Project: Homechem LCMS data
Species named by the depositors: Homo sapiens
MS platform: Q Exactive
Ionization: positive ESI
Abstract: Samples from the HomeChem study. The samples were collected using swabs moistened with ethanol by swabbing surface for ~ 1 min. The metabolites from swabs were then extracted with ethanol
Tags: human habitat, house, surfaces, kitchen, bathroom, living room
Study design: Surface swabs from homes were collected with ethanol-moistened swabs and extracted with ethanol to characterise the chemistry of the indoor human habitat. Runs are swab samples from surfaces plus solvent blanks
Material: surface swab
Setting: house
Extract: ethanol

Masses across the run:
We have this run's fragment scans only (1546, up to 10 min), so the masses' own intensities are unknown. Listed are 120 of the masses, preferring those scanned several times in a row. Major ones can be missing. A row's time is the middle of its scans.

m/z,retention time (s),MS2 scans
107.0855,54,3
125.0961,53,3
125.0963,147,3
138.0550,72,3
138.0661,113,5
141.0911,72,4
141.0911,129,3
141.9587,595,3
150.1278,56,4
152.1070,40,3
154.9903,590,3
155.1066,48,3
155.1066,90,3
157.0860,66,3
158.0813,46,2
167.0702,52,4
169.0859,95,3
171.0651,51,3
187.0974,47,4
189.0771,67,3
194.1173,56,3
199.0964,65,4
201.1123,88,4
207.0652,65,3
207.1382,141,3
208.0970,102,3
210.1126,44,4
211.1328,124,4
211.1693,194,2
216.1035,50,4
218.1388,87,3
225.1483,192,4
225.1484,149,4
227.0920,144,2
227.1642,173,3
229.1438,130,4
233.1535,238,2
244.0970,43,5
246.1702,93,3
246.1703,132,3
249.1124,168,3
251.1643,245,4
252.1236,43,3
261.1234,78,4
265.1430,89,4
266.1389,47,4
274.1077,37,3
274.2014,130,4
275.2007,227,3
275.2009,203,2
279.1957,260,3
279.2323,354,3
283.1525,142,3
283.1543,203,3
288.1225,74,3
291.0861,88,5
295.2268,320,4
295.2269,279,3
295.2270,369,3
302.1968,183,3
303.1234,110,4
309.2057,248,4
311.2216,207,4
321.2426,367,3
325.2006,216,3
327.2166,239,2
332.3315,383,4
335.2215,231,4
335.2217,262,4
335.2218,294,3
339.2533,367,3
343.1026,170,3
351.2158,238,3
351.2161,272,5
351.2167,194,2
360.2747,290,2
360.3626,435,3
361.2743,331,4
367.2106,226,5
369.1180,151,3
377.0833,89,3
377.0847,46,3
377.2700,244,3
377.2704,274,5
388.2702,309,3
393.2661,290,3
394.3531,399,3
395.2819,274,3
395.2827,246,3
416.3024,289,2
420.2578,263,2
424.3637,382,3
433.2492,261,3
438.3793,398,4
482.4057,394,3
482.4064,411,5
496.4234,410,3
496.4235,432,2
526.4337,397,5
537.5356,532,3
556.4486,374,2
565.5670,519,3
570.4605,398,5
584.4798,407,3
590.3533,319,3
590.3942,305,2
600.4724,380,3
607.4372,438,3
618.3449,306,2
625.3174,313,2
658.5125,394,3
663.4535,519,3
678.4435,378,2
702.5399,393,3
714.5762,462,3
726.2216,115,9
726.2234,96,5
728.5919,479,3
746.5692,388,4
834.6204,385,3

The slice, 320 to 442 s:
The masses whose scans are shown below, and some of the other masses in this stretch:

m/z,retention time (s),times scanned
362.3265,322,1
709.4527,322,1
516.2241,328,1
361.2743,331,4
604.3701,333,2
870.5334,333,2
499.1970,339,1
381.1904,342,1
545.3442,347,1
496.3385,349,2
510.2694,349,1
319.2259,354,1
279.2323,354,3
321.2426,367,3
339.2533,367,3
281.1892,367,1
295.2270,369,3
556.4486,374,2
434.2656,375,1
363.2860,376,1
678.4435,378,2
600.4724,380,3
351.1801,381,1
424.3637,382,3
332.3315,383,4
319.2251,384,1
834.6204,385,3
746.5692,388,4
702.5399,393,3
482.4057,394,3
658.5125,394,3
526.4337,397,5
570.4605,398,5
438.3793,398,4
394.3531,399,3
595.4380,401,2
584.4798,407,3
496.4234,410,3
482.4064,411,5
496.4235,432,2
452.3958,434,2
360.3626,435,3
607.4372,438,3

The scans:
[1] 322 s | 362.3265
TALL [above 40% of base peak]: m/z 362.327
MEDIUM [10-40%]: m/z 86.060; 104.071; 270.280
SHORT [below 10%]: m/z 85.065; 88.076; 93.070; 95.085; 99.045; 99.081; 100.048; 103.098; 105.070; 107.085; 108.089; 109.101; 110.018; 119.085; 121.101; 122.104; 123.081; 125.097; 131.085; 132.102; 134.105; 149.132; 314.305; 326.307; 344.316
Tentative composition C20H44NO4+. (p = 0.83).
Annotated peaks:
- 85.065 C5H9O+
- 86.060 C4H8NO+
- 88.076 C4H10NO+
- 93.070 C7H9+
- 95.085 C7H11+
- 99.081 C6H11O+
- 104.071 C4H10NO2+
- 105.070 C8H9+
- 107.085 C8H11+
- 109.101 C8H13+
- 119.085 C9H11+
- 121.101 C9H13+
- 123.081 C8H11O+
- 125.097 C8H13O+
- 131.085 C10H11+
- 132.102 C6H14NO2+
- 149.132 C11H17+
- 270.280 C17H36NO+ (loss of C3H8O3)
- 314.305 C19H40NO2+ (loss of CH4O2)
- 344.316 C20H42NO3+ (loss of H2O)
- 362.327 precursor

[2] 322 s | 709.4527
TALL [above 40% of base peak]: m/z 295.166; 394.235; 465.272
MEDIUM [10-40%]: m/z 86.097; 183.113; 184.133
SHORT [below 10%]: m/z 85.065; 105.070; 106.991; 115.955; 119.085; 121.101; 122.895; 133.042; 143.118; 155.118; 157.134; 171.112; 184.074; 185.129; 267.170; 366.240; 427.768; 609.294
Fragments with one fitting formula: 157.134 C8H17N2O+, 86.097 C5H12N+, 85.065 C5H9O+.

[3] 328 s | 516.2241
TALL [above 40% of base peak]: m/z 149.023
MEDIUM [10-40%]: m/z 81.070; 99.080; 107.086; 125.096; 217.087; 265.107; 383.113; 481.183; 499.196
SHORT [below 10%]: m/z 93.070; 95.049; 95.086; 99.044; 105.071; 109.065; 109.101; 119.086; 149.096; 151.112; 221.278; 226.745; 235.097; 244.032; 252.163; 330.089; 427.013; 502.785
Precursor loses NH3 to 499.196. Ranked ion formulas (unconfirmed): C27H34NO9+ 0.70. The first would be C27H30O9 as [M+NH4]+. If C27H34NO9+: fragments: 499.196 C27H31O9+, 383.113 C21H19O7+, 265.107 C14H17O5+, 235.097 C13H15O4+, 217.087 C13H13O3+, 151.112 C10H15O+, 149.096 C10H13O+, 149.023 C8H5O3+, 125.096 C8H13O+, 119.086 C9H11+, 109.101 C8H13+, 109.065 C7H9O+, 107.086 C8H11+, 105.071 C8H9+, 99.080 C6H11O+, 99.044 C5H7O2+, 95.086 C7H11+, 95.049 C6H7O+, 93.070 C7H9+, 81.070 C6H9+.

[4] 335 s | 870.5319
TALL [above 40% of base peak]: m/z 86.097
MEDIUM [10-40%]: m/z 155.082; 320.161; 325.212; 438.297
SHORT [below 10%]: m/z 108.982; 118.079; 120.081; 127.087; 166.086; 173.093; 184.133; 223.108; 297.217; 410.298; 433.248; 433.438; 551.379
Tentative composition C45H72N7O10+. (p = 0.78).
Annotated peaks:
- 86.097 C5H12N+
- 155.082 C7H11N2O2+
- 297.217 C16H29N2O3+

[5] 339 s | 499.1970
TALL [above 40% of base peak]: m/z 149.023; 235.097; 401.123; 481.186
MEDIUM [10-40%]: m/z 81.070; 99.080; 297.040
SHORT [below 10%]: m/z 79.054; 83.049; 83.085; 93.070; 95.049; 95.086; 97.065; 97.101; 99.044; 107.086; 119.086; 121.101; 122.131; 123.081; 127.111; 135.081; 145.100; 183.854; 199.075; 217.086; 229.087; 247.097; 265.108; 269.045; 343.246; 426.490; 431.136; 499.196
Tentative composition C27H31O9+. (p = 0.83).
Annotated peaks:
- 79.054 C6H7+
- 81.070 C6H9+
- 97.065 C6H9O+
- 99.044 C5H7O2+
- 99.080 C6H11O+
- 107.086 C8H11+
- 123.081 C8H11O+
- 149.023 C8H5O3+
- 199.075 C13H11O2+
- 217.086 C13H13O3+
- 235.097 C13H15O4+
- 247.097 C14H15O4+
- 265.108 C14H17O5+
- 269.045 C15H9O5+
- 297.040 C16H9O6+
- 401.123 C21H21O8+ (loss of C6H10O)
- 481.186 C27H29O8+ (loss of H2O)
- 499.196 precursor

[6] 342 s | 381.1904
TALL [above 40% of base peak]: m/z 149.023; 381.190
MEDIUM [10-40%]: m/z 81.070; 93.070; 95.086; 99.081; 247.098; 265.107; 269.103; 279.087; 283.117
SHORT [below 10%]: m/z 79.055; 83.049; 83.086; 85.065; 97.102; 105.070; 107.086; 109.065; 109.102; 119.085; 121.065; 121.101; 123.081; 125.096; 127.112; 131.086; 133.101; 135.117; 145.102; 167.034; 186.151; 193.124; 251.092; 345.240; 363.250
Tentative composition C20H29O7+. (p = 0.58).
Annotated peaks:
- 79.055 C6H7+
- 81.070 C6H9+
- 83.086 C6H11+
- 85.065 C5H9O+
- 93.070 C7H9+
- 95.086 C7H11+
- 97.102 C7H13+
- 99.081 C6H11O+
- 105.070 C8H9+
- 107.086 C8H11+
- 109.065 C7H9O+
- 109.102 C8H13+
- 119.085 C9H11+
- 121.065 C8H9O+
- 121.101 C9H13+
- 125.096 C8H13O+
- 133.101 C10H13+
- 135.117 C10H15+
- 145.102 C11H13+
- 149.023 C8H5O3+
- 167.034 C8H7O4+
- 247.098 C14H15O4+ (loss of C6H14O3)
- 251.092 C13H15O5+ (loss of C7H14O2)
- 265.107 C14H17O5+ (loss of C6H12O2)
- 269.103 C13H17O6+ (loss of C7H12O)
- 279.087 C14H15O6+ (loss of C6H14O)
- 283.117 C14H19O6+ (loss of C6H10O)
- 381.190 precursor

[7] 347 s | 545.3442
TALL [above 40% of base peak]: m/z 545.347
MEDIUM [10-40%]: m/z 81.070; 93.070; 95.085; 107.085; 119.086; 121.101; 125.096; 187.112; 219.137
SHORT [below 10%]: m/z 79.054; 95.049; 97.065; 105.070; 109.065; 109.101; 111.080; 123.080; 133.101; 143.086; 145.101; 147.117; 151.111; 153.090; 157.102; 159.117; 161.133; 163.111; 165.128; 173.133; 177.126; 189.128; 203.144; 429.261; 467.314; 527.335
Likely formula C30H50O7 ([M+Na]+, ion C30H50NaO7+). (p = 0.90).
Annotated peaks:
- 79.054 C6H7+
- 81.070 C6H9+
- 93.070 C7H9+
- 95.049 C6H7O+
- 95.085 C7H11+
- 97.065 C6H9O+
- 105.070 C8H9+
- 107.085 C8H11+
- 109.065 C7H9O+
- 109.101 C8H13+
- 111.080 C7H11O+
- 119.086 C9H11+
- 121.101 C9H13+
- 123.080 C8H11O+
- 125.096 C8H13O+
- 133.101 C10H13+
- 143.086 C11H11+
- 145.101 C11H13+
- 147.117 C11H15+
- 151.111 C10H15O+
- 153.090 C9H13O2+
- 157.102 C12H13+
- 159.117 C12H15+
- 161.133 C12H17+
- 163.111 C11H15O+
- 165.128 C11H17O+
- 173.133 C13H17+
- 187.112 C13H15O+
- 189.128 C13H17O+
- 203.144 C14H19O+
- 219.137 C14H19O2+
- 429.261 C24H38NaO5+ (loss of C6H12O2)
- 527.335 C30H48NaO6+ (loss of H2O)
- 545.347 precursor

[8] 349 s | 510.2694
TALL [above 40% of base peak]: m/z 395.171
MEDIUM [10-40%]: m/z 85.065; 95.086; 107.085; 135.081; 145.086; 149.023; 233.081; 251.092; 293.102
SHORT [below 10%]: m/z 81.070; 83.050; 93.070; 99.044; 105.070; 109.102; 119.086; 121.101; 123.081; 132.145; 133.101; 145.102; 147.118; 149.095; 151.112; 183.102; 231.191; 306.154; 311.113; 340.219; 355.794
Tentative composition C26H40NO9+. (p = 0.51).
Annotated peaks:
- 81.070 C6H9+
- 83.050 C5H7O+
- 85.065 C5H9O+
- 93.070 C7H9+
- 95.086 C7H11+
- 99.044 C5H7O2+
- 105.070 C8H9+
- 107.085 C8H11+
- 109.102 C8H13+
- 119.086 C9H11+
- 121.101 C9H13+
- 123.081 C8H11O+
- 133.101 C10H13+
- 135.081 C9H11O+
- 145.086 C7H13O3+
- 145.102 C11H13+
- 147.118 C11H15+
- 149.023 C8H5O3+
- 149.095 C10H13O+
- 151.112 C10H15O+
- 183.102 C10H15O3+
- 233.081 C13H13O4+
- 251.092 C13H15O5+
- 293.102 C15H17O6+
- 306.154 C13H24NO7+
- 311.113 C15H19O7+ (loss of C11H21NO2)
- 395.171 C20H27O8+ (loss of C6H13NO)

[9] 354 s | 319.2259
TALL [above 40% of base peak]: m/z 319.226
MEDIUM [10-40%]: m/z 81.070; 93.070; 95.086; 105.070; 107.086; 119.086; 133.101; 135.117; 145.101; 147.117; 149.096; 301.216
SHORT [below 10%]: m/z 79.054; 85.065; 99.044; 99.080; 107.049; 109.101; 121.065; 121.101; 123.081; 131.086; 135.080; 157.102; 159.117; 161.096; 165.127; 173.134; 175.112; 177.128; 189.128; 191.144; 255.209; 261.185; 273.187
Composition C20H31O3+; not identified further. (p = 0.97).
Annotated peaks:
- 79.054 C6H7+
- 81.070 C6H9+
- 85.065 C5H9O+
- 93.070 C7H9+
- 95.086 C7H11+
- 99.044 C5H7O2+
- 99.080 C6H11O+
- 105.070 C8H9+
- 107.049 C7H7O+
- 107.086 C8H11+
- 109.101 C8H13+
- 119.086 C9H11+
- 121.065 C8H9O+ (loss of C12H22O2)
- 121.101 C9H13+ (loss of C11H18O3)
- 123.081 C8H11O+ (loss of C12H20O2)
- 131.086 C10H11+ (loss of C10H20O3)
- 133.101 C10H13+ (loss of C10H18O3)
- 135.080 C9H11O+ (loss of C11H20O2)
- 135.117 C10H15+ (loss of C10H16O3)
- 145.101 C11H13+ (loss of C9H18O3)
- 147.117 C11H15+ (loss of C9H16O3)
- 149.096 C10H13O+ (loss of C10H18O2)
- 157.102 C12H13+ (loss of C8H18O3)
- 159.117 C12H15+ (loss of C8H16O3)
- 161.096 C11H13O+ (loss of C9H18O2)
- 165.127 C11H17O+ (loss of C9H14O2)
- 175.112 C12H15O+ (loss of C8H16O2)
- 177.128 C12H17O+ (loss of C8H14O2)
- 189.128 C13H17O+ (loss of C7H14O2)
- 191.144 C13H19O+ (loss of C7H12O2)
- 261.185 C17H25O2+ (loss of C3H6O)
- 301.216 C20H29O2+ (loss of H2O)
- 319.226 precursor

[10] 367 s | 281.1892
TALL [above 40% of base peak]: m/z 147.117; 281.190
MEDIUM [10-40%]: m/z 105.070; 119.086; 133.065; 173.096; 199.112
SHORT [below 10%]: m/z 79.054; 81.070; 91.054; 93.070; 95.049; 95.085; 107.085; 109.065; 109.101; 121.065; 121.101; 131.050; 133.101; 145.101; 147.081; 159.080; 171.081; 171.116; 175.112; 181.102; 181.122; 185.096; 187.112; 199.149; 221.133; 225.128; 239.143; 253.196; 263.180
Composition C20H25O+; not identified further. (p = 0.99).
Possible structures (probability):
- 0.13 CC12CCc3occc3C1CCC13CC(C=O)C(CCC12)C3 as [M+H-H2O]+
- 0.08 Cafestol, CC12CCc3occc3C1CCC13CC(CCC12)C(O)(CO)C3 as [M+H-2H2O]+
- 0.04 CC12C=Cc3occc3C1CCC1(C)C3C(CO)C3CCC21 as [M+H-H2O]+
- 0.75 something else
Annotated peaks:
- 79.054 C6H7+
- 81.070 C6H9+
- 91.054 C7H7+ (loss of C13H18O)
- 93.070 C7H9+ (loss of C13H16O)
- 95.049 C6H7O+ (loss of C14H18)
- 95.085 C7H11+ (loss of C13H14O)
- 105.070 C8H9+ (loss of C12H16O)
- 107.085 C8H11+ (loss of C12H14O)
- 109.065 C7H9O+ (loss of C13H16)
- 109.101 C8H13+ (loss of C12H12O)
- 119.086 C9H11+ (loss of C11H14O)
- 121.065 C8H9O+ (loss of C12H16)
- 121.101 C9H13+ (loss of C11H12O)
- 131.050 C9H7O+ (loss of C11H18)
- 133.065 C9H9O+ (loss of C11H16)
- 133.101 C10H13+ (loss of C10H12O)
- 145.101 C11H13+ (loss of C9H12O)
- 147.081 C10H11O+ (loss of C10H14)
- 147.117 C11H15+ (loss of C9H10O)
- 159.080 C11H11O+ (loss of C9H14)
- 171.116 C13H15+ (loss of C7H10O)
- 173.096 C12H13O+ (loss of C8H12)
- 175.112 C12H15O+ (loss of C8H10)
- 181.102 C14H13+ (loss of C6H12O)
- 185.096 C13H13O+ (loss of C7H12)
- 187.112 C13H15O+ (loss of C7H10)
- 199.112 C14H15O+ (loss of C6H10)
- 199.149 C15H19+ (loss of C5H6O)
- 221.133 C17H17+ (loss of C3H8O)
- 225.128 C16H17O+ (loss of C4H8)
- 239.143 C17H19O+ (loss of C3H6)
- 253.196 C19H25+ (loss of CO)
- 263.180 C20H23+ (loss of H2O)
- 281.190 precursor

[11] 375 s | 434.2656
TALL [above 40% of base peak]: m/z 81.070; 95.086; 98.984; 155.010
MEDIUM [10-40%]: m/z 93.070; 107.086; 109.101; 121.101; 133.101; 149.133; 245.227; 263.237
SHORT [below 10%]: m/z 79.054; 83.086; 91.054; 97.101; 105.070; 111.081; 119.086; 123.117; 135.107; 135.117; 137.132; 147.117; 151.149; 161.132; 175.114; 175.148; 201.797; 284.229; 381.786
Tentative composition C21H41NO6P+. (p = 0.53).
Possible structures for C21H37O6P [M+NH4]+ (probability):
- 0.44 CPA(18:2(9Z,12Z)/0:0), CCCCCC=CCC=CCCCCCCCC(=O)OCC1COP(=O)(O)O1
- 0.56 something else
Annotated peaks:
- 79.054 C6H7+
- 81.070 C6H9+
- 83.086 C6H11+
- 91.054 C7H7+
- 93.070 C7H9+
- 95.086 C7H11+
- 98.984 H4O4P+
- 105.070 C8H9+
- 107.086 C8H11+
- 109.101 C8H13+
- 111.081 C7H11O+
- 119.086 C9H11+
- 121.101 C9H13+
- 123.117 C9H15+
- 133.101 C10H13+
- 135.117 C10H15+
- 137.132 C10H17+
- 147.117 C11H15+
- 149.133 C11H17+
- 155.010 C3H8O5P+
- 161.132 C12H17+
- 175.148 C13H19+
- 245.227 C18H29+
- 263.237 C18H31O+ (loss of C3H10NO5P)

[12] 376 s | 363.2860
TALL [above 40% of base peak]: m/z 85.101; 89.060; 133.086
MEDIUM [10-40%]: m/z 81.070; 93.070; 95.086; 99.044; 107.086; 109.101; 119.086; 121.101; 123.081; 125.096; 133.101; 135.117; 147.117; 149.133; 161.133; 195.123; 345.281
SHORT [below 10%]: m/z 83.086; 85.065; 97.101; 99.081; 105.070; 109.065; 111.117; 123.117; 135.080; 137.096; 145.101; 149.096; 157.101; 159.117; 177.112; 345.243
Fragments with one fitting formula: 161.133 C12H17+, 159.117 C12H15+, 157.101 C12H13+, 149.133 C11H17+, 149.096 C10H13O+, 147.117 C11H15+, 145.101 C11H13+, 135.117 C10H15+, 135.080 C9H11O+, 133.101 C10H13+, 133.086 C6H13O3+, 125.096 C8H13O+, 123.117 C9H15+, 123.081 C8H11O+, 121.101 C9H13+, 119.086 C9H11+, 111.117 C8H15+, 109.101 C8H13+, 109.065 C7H9O+, 107.086 C8H11+, 105.070 C8H9+, 99.081 C6H11O+, 99.044 C5H7O2+, 97.101 C7H13+, 95.086 C7H11+, 93.070 C7H9+, 89.060 C4H9O2+, 85.101 C6H13+, 85.065 C5H9O+, 83.086 C6H11+, 81.070 C6H9+. Ranked ion formulas (unconfirmed): C18H39N2O5+ 0.31.

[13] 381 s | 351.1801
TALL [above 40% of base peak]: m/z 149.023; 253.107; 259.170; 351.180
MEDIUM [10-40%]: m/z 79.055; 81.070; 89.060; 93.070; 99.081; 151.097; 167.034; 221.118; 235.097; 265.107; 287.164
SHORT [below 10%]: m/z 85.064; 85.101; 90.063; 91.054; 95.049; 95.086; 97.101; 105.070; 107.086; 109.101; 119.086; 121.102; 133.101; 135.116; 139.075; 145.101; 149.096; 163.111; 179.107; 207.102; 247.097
Tentative composition C19H27O6+. (p = 0.79).
Annotated peaks:
- 79.055 C6H7+
- 81.070 C6H9+
- 85.064 C5H9O+
- 85.101 C6H13+
- 89.060 C4H9O2+
- 91.054 C7H7+
- 93.070 C7H9+
- 95.049 C6H7O+
- 95.086 C7H11+
- 97.101 C7H13+
- 99.081 C6H11O+
- 105.070 C8H9+
- 107.086 C8H11+
- 109.101 C8H13+
- 119.086 C9H11+
- 121.102 C9H13+
- 133.101 C10H13+
- 135.116 C10H15+
- 139.075 C8H11O2+
- 145.101 C11H13+
- 149.023 C8H5O3+
- 149.096 C10H13O+
- 151.097 C6H15O4+
- 163.111 C11H15O+ (loss of C8H12O5)
- 167.034 C8H7O4+ (loss of C11H20O2)
- 179.107 C11H15O2+ (loss of C8H12O4)
- 207.102 C12H15O3+ (loss of C7H12O3)
- 221.118 C13H17O3+ (loss of C6H10O3)
- 235.097 C13H15O4+ (loss of C6H12O2)
- 247.097 C14H15O4+ (loss of C5H12O2)
- 253.107 C13H17O5+ (loss of C6H10O)
- 259.170 C17H23O2+ (loss of C2H4O4)
- 265.107 C14H17O5+ (loss of C5H10O)
- 287.164 C18H23O3+ (loss of CH2O2 + H2O)
- 351.180 precursor

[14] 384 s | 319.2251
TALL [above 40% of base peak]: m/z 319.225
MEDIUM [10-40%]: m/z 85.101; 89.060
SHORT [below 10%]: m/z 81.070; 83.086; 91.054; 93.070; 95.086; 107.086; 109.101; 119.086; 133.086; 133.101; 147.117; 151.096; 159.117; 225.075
Composition C18H32NaO3+; not identified further. This ion alone may not settle the call. (p = 0.97).
Annotated peaks:
- 81.070 C6H9+
- 83.086 C6H11+
- 85.101 C6H13+
- 91.054 C7H7+
- 93.070 C7H9+
- 95.086 C7H11+
- 107.086 C8H11+
- 109.101 C8H13+
- 119.086 C9H11+
- 133.101 C10H13+
- 147.117 C11H15+
- 159.117 C12H15+
- 319.225 precursor

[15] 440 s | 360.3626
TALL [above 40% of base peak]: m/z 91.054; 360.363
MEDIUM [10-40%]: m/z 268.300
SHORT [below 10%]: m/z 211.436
[M]+ of C25H46N: Cetalkonium, CCCCCCCCCCCCCCCC[N+](C)(C)Cc1ccccc1, or an isomer much like it. (p = 0.97). Class: Benzene and substituted derivatives.
Annotated peaks:
- 91.054 C7H7+
- 268.300 C18H38N+ (loss of C7H8)
- 360.363 precursor

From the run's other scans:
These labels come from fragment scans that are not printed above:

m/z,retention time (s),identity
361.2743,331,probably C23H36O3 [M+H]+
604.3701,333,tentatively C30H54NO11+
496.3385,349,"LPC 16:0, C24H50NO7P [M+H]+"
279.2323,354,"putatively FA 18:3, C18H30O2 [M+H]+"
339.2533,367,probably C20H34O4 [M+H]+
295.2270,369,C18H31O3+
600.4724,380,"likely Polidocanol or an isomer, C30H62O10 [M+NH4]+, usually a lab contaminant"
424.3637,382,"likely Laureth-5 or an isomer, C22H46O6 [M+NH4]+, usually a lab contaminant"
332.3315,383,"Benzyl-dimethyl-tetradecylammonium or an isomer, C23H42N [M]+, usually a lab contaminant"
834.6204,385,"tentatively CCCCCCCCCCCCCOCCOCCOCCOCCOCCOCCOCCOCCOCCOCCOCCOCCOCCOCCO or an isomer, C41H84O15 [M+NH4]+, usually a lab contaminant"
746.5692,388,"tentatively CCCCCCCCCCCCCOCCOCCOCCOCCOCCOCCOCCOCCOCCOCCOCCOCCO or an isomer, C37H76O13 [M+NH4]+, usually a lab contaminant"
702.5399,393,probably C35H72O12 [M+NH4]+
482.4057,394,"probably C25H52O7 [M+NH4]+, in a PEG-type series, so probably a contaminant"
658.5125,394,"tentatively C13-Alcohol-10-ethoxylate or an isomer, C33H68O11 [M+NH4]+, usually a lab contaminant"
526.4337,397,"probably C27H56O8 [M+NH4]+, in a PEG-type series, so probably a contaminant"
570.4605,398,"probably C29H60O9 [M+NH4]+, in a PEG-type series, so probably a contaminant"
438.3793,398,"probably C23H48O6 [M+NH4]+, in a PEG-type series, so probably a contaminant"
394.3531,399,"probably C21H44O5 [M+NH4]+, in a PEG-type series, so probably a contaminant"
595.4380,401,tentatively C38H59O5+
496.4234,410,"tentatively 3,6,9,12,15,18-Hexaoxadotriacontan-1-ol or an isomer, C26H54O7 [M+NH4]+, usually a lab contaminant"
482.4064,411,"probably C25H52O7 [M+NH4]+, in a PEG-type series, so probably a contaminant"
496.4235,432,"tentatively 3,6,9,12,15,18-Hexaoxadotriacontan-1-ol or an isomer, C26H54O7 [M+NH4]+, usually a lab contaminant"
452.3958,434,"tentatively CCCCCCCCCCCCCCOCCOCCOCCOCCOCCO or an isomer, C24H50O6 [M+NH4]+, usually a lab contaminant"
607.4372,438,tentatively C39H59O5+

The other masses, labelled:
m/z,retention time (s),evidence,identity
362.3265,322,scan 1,tentatively C20H44NO4+
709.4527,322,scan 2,no label
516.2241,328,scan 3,no label
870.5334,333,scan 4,tentatively C45H72N7O10+
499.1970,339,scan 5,tentatively C27H31O9+
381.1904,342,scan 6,tentatively C20H29O7+
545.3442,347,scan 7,probably C30H50O7 [M+Na]+
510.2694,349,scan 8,tentatively C26H40NO9+
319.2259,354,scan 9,C20H31O3+
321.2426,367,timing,probably [M+H-H2O]+ of the molecule that gives 339.2533 (C20H34O4)
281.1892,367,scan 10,C20H25O+
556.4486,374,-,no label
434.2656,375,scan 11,tentatively C21H41NO6P+
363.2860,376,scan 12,no label
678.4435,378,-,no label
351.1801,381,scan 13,tentatively C19H27O6+
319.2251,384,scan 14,probably C18H32NaO3+
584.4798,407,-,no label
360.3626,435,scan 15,"Cetalkonium or an isomer, C25H46N [M]+, usually a lab contaminant"

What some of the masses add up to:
- At 367 s, 2 masses probably come from one molecule, C20H34O4: 339.2533 [M+H]+ and 321.2426 [M+H-H2O]+.